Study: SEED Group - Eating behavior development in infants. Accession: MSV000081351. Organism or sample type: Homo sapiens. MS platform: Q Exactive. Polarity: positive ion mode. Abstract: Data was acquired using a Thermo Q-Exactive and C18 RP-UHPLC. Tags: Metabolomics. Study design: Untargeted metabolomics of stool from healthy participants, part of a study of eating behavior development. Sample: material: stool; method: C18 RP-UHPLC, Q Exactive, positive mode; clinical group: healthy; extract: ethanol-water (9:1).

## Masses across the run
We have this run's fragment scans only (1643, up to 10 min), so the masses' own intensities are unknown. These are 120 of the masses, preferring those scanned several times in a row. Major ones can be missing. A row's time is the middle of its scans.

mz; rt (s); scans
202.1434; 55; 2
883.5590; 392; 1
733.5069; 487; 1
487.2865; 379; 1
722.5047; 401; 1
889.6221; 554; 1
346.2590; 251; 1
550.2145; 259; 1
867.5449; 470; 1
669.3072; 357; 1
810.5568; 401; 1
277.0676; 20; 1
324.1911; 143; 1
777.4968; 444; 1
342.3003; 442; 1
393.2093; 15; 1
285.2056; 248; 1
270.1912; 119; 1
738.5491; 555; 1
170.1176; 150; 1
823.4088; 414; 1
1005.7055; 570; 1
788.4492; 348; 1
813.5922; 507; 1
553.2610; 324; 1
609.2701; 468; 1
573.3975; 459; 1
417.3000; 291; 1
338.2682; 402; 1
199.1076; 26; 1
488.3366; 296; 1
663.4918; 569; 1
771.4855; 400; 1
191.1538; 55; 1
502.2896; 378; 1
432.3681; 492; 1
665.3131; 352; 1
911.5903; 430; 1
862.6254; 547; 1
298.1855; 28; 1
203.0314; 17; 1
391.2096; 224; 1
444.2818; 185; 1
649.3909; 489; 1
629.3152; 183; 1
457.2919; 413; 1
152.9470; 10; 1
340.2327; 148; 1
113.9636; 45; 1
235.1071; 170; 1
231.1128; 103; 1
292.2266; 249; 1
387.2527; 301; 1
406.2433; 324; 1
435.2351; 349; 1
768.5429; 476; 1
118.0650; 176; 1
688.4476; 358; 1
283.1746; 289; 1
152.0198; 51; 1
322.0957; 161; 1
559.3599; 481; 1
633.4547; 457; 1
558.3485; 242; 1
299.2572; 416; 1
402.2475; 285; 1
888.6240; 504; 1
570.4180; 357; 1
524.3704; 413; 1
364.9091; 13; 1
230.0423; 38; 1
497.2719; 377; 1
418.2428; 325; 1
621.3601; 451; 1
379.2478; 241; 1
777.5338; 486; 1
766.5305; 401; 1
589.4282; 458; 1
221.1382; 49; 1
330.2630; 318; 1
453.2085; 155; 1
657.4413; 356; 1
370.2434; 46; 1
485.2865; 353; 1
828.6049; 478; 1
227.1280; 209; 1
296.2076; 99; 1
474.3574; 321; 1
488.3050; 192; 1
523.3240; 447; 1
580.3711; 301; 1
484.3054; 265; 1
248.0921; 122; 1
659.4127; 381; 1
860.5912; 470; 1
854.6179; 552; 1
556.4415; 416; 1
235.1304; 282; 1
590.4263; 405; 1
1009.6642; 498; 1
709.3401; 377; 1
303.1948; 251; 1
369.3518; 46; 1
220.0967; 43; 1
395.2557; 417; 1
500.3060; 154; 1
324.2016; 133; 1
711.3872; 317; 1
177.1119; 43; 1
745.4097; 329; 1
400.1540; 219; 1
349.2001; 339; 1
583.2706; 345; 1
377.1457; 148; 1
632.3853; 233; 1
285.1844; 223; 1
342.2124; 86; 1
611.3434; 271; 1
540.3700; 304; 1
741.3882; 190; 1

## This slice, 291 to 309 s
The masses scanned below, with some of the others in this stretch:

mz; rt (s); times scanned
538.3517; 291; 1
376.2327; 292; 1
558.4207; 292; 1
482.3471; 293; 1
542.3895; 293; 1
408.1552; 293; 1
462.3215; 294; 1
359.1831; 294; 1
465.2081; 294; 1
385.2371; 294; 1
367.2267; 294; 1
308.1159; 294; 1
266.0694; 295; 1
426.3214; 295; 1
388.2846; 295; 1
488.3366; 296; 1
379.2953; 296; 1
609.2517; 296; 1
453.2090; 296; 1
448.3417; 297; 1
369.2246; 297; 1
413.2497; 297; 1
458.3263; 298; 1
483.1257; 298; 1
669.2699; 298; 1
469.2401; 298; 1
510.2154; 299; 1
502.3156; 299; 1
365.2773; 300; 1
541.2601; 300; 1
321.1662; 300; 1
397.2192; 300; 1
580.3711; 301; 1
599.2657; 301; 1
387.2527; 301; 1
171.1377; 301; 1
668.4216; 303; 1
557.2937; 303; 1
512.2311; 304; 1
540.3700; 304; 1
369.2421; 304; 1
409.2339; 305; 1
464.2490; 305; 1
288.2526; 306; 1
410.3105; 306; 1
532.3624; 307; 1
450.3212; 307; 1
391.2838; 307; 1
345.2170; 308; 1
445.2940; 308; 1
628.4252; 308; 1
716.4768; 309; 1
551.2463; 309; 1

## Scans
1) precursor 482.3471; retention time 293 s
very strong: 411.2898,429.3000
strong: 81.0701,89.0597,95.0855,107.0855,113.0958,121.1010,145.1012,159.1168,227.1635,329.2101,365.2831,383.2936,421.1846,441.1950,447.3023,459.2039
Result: Likely formula C27H44O6 ([M+NH4]+, ion C27H48NO6+). Confidence 0.84. Likely class: Steroids and steroid derivatives. This scan alone may not settle the call.
Peaks: 429.3000 C27H41O4+ (2 H2O + NH3 lost) | 411.2898 C27H39O3+ | 383.2936 C26H39O2+ | 365.2831 C26H37O+ | 227.1635 C13H23O3+ | 159.1168 C12H15+ | 145.1012 C11H13+ | 121.1010 C9H13+ | 113.0958 C7H13O+ | 107.0855 C8H11+ | 95.0855 C7H11+ | 81.0701 C6H9+

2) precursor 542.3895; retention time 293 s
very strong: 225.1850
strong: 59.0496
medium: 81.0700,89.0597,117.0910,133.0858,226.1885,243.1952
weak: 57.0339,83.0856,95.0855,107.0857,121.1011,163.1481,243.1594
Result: Likely formula C26H52O10 ([M+NH4]+, ion C26H56NO10+). Confidence 0.87.
Peaks: 243.1952 C14H27O3+ | 225.1850 C14H25O2+ | 117.0910 C6H13O2+ | 95.0855 C7H11+ | 89.0597 C4H9O2+ | 81.0700 C6H9+ | 59.0496 C3H7O+

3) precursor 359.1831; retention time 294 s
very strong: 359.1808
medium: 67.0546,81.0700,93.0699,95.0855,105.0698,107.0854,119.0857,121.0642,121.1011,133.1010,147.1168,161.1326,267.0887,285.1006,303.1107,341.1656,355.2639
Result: Small ions: 161.1326 C12H17+, 147.1168 C11H15+, 121.1011 C9H13+, 119.0857 C9H11+, 107.0854 C8H11+, 105.0698 C8H9+, 95.0855 C7H11+, 93.0699 C7H9+, 81.0700 C6H9+, 67.0546 C5H7+. No formula scored well. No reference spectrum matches.

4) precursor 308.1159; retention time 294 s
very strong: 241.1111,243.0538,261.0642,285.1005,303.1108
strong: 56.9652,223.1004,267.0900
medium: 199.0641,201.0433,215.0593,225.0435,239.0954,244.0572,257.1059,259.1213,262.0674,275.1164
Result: Reads as metal adduct ion. Confidence 0.64.

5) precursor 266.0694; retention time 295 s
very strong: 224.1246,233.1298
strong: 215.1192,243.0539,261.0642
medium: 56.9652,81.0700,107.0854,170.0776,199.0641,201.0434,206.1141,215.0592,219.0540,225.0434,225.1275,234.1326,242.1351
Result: Reads as metal adduct ion. This scan alone may not settle the call. Confidence 0.71.

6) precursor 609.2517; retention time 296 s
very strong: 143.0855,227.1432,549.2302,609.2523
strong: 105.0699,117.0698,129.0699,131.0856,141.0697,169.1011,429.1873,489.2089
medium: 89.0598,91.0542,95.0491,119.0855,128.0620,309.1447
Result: Likely formula C28H42O13 ([M+Na]+, ion C28H42NaO13+). Confidence 0.85.
Peaks: 609.2523 C28H42NaO13+ precursor | 549.2302 C26H38NaO11+ (C2H4O2 lost) | 429.1873 C22H30NaO7+ | 309.1447 C18H22NaO3+ | 227.1432 C16H19O+ | 169.1011 C13H13+ | 143.0855 C11H11+ | 141.0697 C11H9+ | 131.0856 C10H11+ | 129.0699 C10H9+ | 128.0620 C10H8+• | 119.0855 C9H11+ | 117.0698 C9H9+ | 105.0699 C8H9+ | 95.0491 C6H7O+ | 91.0542 C7H7+ | 89.0598 C4H9O2+

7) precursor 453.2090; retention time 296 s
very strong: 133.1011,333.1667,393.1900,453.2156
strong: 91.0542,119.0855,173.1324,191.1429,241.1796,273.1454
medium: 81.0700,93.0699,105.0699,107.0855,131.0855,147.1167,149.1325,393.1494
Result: Mass differences fit C2H4O2 to 393.1900, C6H12O6 to 273.1454. Small ions: 173.1324 C13H17+, 149.1325 C11H17+, 147.1167 C11H15+, 131.0855 C10H11+, 119.0855 C9H11+, 107.0855 C8H11+, 105.0699 C8H9+, 93.0699 C7H9+, 91.0542 C7H7+, 81.0700 C6H9+. Often a marker: 91.0542 (benzyl or tropylium); isomers are possible. No formula scored well. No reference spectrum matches.

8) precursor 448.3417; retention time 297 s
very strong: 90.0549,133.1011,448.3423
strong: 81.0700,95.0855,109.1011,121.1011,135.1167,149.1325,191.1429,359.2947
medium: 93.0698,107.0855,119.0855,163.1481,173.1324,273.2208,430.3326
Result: The ion is C27H46NO4+. Confidence 1.00. Likely class: Steroids and steroid derivatives.
Peaks: 448.3423 C27H46NO4+ precursor | 430.3326 C27H44NO3+ (H2O lost) | 359.2947 C24H39O2+ (C3H7NO2 lost) | 273.2208 C19H29O+ | 191.1429 C13H19O+ | 173.1324 C13H17+ | 163.1481 C12H19+ | 149.1325 C11H17+ | 135.1167 C10H15+ | 121.1011 C9H13+ | 119.0855 C9H11+ | 109.1011 C8H13+ | 107.0855 C8H11+ | 95.0855 C7H11+ | 93.0698 C7H9+ | 90.0549 C3H8NO2+ | 81.0700 C6H9+

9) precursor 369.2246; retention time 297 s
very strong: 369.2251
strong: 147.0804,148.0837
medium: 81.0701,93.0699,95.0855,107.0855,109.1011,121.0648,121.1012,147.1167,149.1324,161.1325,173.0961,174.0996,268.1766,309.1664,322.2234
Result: Small ions: 161.1325 C12H17+, 149.1324 C11H17+, 147.1167 C11H15+, 121.1012 C9H13+, 109.1011 C8H13+, 107.0855 C8H11+, 95.0855 C7H11+, 93.0699 C7H9+, 81.0701 C6H9+. No formula scored well. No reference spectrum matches.

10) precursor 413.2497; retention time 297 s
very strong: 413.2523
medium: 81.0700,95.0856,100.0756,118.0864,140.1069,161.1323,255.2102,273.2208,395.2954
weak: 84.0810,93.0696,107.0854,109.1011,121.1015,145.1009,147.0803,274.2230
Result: Small ions: 161.1323 C12H17+, 145.1009 C11H13+, 121.1015 C9H13+, 118.0864 C5H12NO2+, 109.1011 C8H13+, 107.0854 C8H11+, 95.0856 C7H11+, 93.0696 C7H9+, 84.0810 C5H10N+, 81.0700 C6H9+. Often a marker: 84.0810 (lysine or pipecolate immonium); isomers are possible. No formula scored well. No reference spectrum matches.

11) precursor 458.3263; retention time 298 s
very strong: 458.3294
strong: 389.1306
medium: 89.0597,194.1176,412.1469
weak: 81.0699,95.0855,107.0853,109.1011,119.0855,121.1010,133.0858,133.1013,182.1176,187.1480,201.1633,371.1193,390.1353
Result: Best ion formula, uncertain: C28H44NO4+. Confidence 0.57.
Peaks: 458.3294 C28H44NO4+ precursor | 201.1633 C15H21+ | 194.1176 C11H16NO2+ | 187.1480 C14H19+ | 182.1176 C10H16NO2+ | 121.1010 C9H13+ | 119.0855 C9H11+ | 109.1011 C8H13+ | 107.0853 C8H11+ | 95.0855 C7H11+ | 81.0699 C6H9+

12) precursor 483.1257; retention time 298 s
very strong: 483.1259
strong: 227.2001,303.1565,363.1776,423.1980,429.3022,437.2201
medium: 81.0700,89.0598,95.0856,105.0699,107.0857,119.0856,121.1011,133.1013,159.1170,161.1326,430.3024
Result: Small ions: 161.1326 C12H17+, 159.1170 C12H15+, 121.1011 C9H13+, 119.0856 C9H11+, 107.0857 C8H11+, 105.0699 C8H9+, 95.0856 C7H11+, 89.0598 C4H9O2+, 81.0700 C6H9+. Often a marker: 89.0598 (polyethylene glycol unit); isomers are possible. No formula scored well. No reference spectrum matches.

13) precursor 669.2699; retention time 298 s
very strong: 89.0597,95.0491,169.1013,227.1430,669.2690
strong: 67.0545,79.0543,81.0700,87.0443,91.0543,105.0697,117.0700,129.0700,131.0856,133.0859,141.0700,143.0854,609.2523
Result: Ranked ion formulas (unconfirmed): C27H45N2O17+, score 0.78; C39H41O10+, score 0.18. Assuming C27H45N2O17+: fragment formulas: 609.2523 C25H41N2O15+, 227.1430 C16H19O+, 169.1013 C13H13+, 143.0854 C11H11+, 141.0700 C11H9+, 131.0856 C10H11+, 129.0700 C10H9+, 117.0700 C9H9+, 105.0697 C8H9+, 95.0491 C6H7O+, 91.0543 C7H7+, 89.0597 C4H9O2+, 87.0443 C4H7O2+, 81.0700 C6H9+, 79.0543 C6H7+, 67.0545 C5H7+. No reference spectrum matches.

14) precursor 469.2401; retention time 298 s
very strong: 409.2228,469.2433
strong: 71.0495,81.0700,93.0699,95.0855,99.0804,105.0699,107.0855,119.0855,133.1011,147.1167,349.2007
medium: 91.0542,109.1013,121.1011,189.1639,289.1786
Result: Mass differences fit C6H12O6 to 289.1786. Small ions: 147.1167 C11H15+, 121.1011 C9H13+, 119.0855 C9H11+, 109.1013 C8H13+, 107.0855 C8H11+, 105.0699 C8H9+, 95.0855 C7H11+, 93.0699 C7H9+, 91.0542 C7H7+, 81.0700 C6H9+, 71.0495 C4H7O+. Often a marker: 91.0542 (benzyl or tropylium); isomers are possible. No formula scored well. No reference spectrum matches.

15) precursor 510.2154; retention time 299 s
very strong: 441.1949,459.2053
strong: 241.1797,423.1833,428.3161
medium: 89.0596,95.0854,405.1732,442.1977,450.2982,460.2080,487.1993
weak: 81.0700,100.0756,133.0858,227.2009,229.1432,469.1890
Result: Small ions: 95.0854 C7H11+, 89.0596 C4H9O2+. Ranked ion formulas (unconfirmed): C25H36NO8S+, score 0.33. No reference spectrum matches.

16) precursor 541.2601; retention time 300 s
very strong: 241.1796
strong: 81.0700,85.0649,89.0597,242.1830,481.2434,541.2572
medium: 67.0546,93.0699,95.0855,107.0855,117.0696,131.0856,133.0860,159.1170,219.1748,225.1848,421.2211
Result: Best ion formula, uncertain: C27H41O11+. This scan alone may not settle the call. Confidence 0.76.
Peaks: 481.2434 C25H37O9+ (C2H4O2 lost) | 421.2211 C23H33O7+ | 241.1796 C14H25O3+ | 225.1848 C14H25O2+ | 219.1748 C15H23O+ | 159.1170 C12H15+ | 131.0856 C10H11+ | 117.0696 C9H9+ | 107.0855 C8H11+ | 95.0855 C7H11+ | 93.0699 C7H9+ | 89.0597 C4H9O2+ | 85.0649 C5H9O+ | 81.0700 C6H9+ | 67.0546 C5H7+

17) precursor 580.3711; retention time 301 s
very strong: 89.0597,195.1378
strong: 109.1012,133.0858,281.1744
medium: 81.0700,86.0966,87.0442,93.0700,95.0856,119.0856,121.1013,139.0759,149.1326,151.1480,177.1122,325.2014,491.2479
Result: Small ions: 151.1480 C11H19+, 149.1326 C11H17+, 121.1013 C9H13+, 119.0856 C9H11+, 109.1012 C8H13+, 95.0856 C7H11+, 93.0700 C7H9+, 89.0597 C4H9O2+, 87.0442 C4H7O2+, 86.0966 C5H12N+, 81.0700 C6H9+. Often a marker: 89.0597 (polyethylene glycol unit); isomers are possible. Ranked ion formulas (unconfirmed): C28H54NO11+, score 0.11. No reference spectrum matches.

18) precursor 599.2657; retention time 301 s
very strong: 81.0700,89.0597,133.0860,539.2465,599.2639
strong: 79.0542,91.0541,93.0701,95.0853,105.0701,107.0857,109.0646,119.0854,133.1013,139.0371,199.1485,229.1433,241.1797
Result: Best ion formula, uncertain: C27H44NaO13+. This ion alone may not settle the call. Confidence 0.58.
Peaks: 599.2639 C27H44NaO13+ precursor | 539.2465 C25H40NaO11+ (C2H4O2 lost) | 241.1797 C14H25O3+ | 229.1433 C12H21O4+ | 199.1485 C15H19+ | 139.0371 C5H8NaO3+ | 119.0854 C9H11+ | 109.0646 C7H9O+ | 107.0857 C8H11+ | 105.0701 C8H9+ | 95.0853 C7H11+ | 93.0701 C7H9+ | 91.0541 C7H7+ | 89.0597 C4H9O2+ | 81.0700 C6H9+ | 79.0542 C6H7+

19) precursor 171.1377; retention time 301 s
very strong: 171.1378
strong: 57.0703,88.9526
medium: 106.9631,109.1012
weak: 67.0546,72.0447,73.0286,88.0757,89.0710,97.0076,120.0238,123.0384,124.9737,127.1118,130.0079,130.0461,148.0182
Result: The ion is C10H19O2+. May be an in-source fragment.

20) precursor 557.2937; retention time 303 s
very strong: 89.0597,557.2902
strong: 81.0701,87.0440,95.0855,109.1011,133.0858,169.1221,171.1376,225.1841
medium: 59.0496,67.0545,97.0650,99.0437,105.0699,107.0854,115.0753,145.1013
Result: Small ions: 145.1013 C11H13+, 109.1011 C8H13+, 107.0854 C8H11+, 105.0699 C8H9+, 97.0650 C6H9O+, 95.0855 C7H11+, 89.0597 C4H9O2+, 87.0440 C4H7O2+, 81.0701 C6H9+, 67.0545 C5H7+, 59.0496 C3H7O+. Often a marker: 89.0597 (polyethylene glycol unit); isomers are possible. No formula scored well. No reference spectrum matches.

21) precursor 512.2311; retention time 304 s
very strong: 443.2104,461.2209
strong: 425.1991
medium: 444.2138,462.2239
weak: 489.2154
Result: Ranked ion formulas (unconfirmed): C25H38NO8S+, score 0.47. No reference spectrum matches.

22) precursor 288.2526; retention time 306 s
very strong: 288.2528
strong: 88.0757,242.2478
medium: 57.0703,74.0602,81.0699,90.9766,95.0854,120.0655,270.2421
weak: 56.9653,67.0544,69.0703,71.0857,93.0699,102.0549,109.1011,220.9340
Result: Likely formula C16H33NO3 ([M+H]+, ion C16H34NO3+). Confidence 0.92. Likely class: Carboxylic acids and derivatives.
Peaks: 288.2528 C16H34NO3+ precursor | 270.2421 C16H32NO2+ (H2O lost) | 242.2478 C15H32NO+ (CH2O2 lost) | 120.0655 C4H10NO3+ | 109.1011 C8H13+ | 102.0549 C4H8NO2+ | 95.0854 C7H11+ | 93.0699 C7H9+ | 88.0757 C4H10NO+ | 81.0699 C6H9+ | 74.0602 C3H8NO+ | 71.0857 C5H11+ | 69.0703 C5H9+ | 67.0544 C5H7+ | 57.0703 C4H9+
Possible structures for C16H33NO3 [M+H]+ (probability): 25% 2-[dodecyl(2-hydroxyethyl)amino]acetic acid, CCCCCCCCCCCCN(CCO)CC(=O)O | 75% something else

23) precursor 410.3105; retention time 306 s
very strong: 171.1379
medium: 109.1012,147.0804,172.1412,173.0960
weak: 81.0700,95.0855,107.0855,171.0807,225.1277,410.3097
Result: Best ion formula, uncertain: C20H44NO7+. This scan alone may not settle the call. Confidence 0.67.
Peaks: 410.3097 C20H44NO7+ precursor | 173.0960 C12H13O+ | 171.1379 C10H19O2+ | 147.0804 C10H11O+ | 109.1012 C8H13+ | 95.0855 C7H11+ | 81.0700 C6H9+

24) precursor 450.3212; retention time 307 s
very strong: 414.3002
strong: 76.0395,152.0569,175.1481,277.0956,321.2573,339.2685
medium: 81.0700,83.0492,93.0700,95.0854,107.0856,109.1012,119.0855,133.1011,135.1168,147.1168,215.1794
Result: Tentatively glycodeoxycholic acid, CC(CCC(=O)NCC(=O)O)C1CCC2C3CCC4CC(O)CCC4(C)C3CC(O)C12C (C26H43NO5, [M+H]+). Confidence 0.62. Likely class: Steroids and steroid derivatives.
Peaks: 414.3002 C26H40NO3+ (2 H2O lost) | 339.2685 C24H35O+ | 321.2573 C24H33+ | 215.1794 C16H23+ | 175.1481 C13H19+ | 147.1168 C11H15+ | 135.1168 C10H15+ | 119.0855 C9H11+ | 109.1012 C8H13+ | 107.0856 C8H11+ | 95.0854 C7H11+ | 93.0700 C7H9+ | 83.0492 C5H7O+ | 81.0700 C6H9+ | 76.0395 C2H6NO2+
Possible structures for C26H43NO5 [M+H]+ (probability): 62% glycodeoxycholic acid, CC(CCC(=O)NCC(=O)O)C1CCC2C3CCC4CC(O)CCC4(C)C3CC(O)C12C | 6% Glycoursodeoxycholic acid, CC(CCC(=O)NCC(=O)O)C1CCC2C3C(O)CC4CC(O)CCC4(C)C3CCC12C | 32% something else

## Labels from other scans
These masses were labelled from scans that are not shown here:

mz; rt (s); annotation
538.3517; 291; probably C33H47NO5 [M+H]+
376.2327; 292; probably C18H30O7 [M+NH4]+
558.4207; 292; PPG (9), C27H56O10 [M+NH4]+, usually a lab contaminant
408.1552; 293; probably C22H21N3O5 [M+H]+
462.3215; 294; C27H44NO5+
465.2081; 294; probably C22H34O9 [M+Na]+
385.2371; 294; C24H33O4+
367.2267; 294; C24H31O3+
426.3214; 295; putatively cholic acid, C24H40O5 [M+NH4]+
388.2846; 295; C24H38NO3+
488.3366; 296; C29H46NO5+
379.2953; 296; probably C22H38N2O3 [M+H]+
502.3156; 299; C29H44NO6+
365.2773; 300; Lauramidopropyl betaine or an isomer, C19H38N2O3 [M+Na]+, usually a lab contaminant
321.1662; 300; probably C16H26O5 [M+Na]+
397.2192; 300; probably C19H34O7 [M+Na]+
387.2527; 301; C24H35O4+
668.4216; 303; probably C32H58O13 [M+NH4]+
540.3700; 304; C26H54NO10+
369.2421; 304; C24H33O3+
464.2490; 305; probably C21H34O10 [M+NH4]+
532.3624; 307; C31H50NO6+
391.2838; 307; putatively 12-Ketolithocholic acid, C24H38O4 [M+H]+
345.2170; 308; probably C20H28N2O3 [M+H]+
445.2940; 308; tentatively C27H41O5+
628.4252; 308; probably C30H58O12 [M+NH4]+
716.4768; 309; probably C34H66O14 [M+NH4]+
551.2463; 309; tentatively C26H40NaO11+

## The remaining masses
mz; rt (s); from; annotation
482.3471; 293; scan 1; probably C27H44O6 [M+NH4]+
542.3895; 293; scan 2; probably C26H52O10 [M+NH4]+
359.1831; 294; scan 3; no label
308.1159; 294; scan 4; probably a metal adduct ion
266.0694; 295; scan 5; probably a metal adduct ion
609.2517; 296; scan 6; probably C28H42O13 [M+Na]+
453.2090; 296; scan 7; no label
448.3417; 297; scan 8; C27H46NO4+
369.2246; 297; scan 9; no label
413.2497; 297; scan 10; no label
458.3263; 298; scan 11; tentatively C28H44NO4+
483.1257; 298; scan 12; no label
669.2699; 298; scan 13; no label
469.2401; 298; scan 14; no label
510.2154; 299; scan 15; no label
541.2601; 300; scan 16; tentatively C27H41O11+
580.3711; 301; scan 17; no label
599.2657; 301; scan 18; tentatively C27H44NaO13+
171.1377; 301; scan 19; probably C10H19O2+
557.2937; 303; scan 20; no label
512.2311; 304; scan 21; no label
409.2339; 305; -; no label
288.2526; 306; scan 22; probably C16H33NO3 [M+H]+
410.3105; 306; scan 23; tentatively C20H44NO7+
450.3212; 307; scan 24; tentatively glycodeoxycholic acid, C26H43NO5 [M+H]+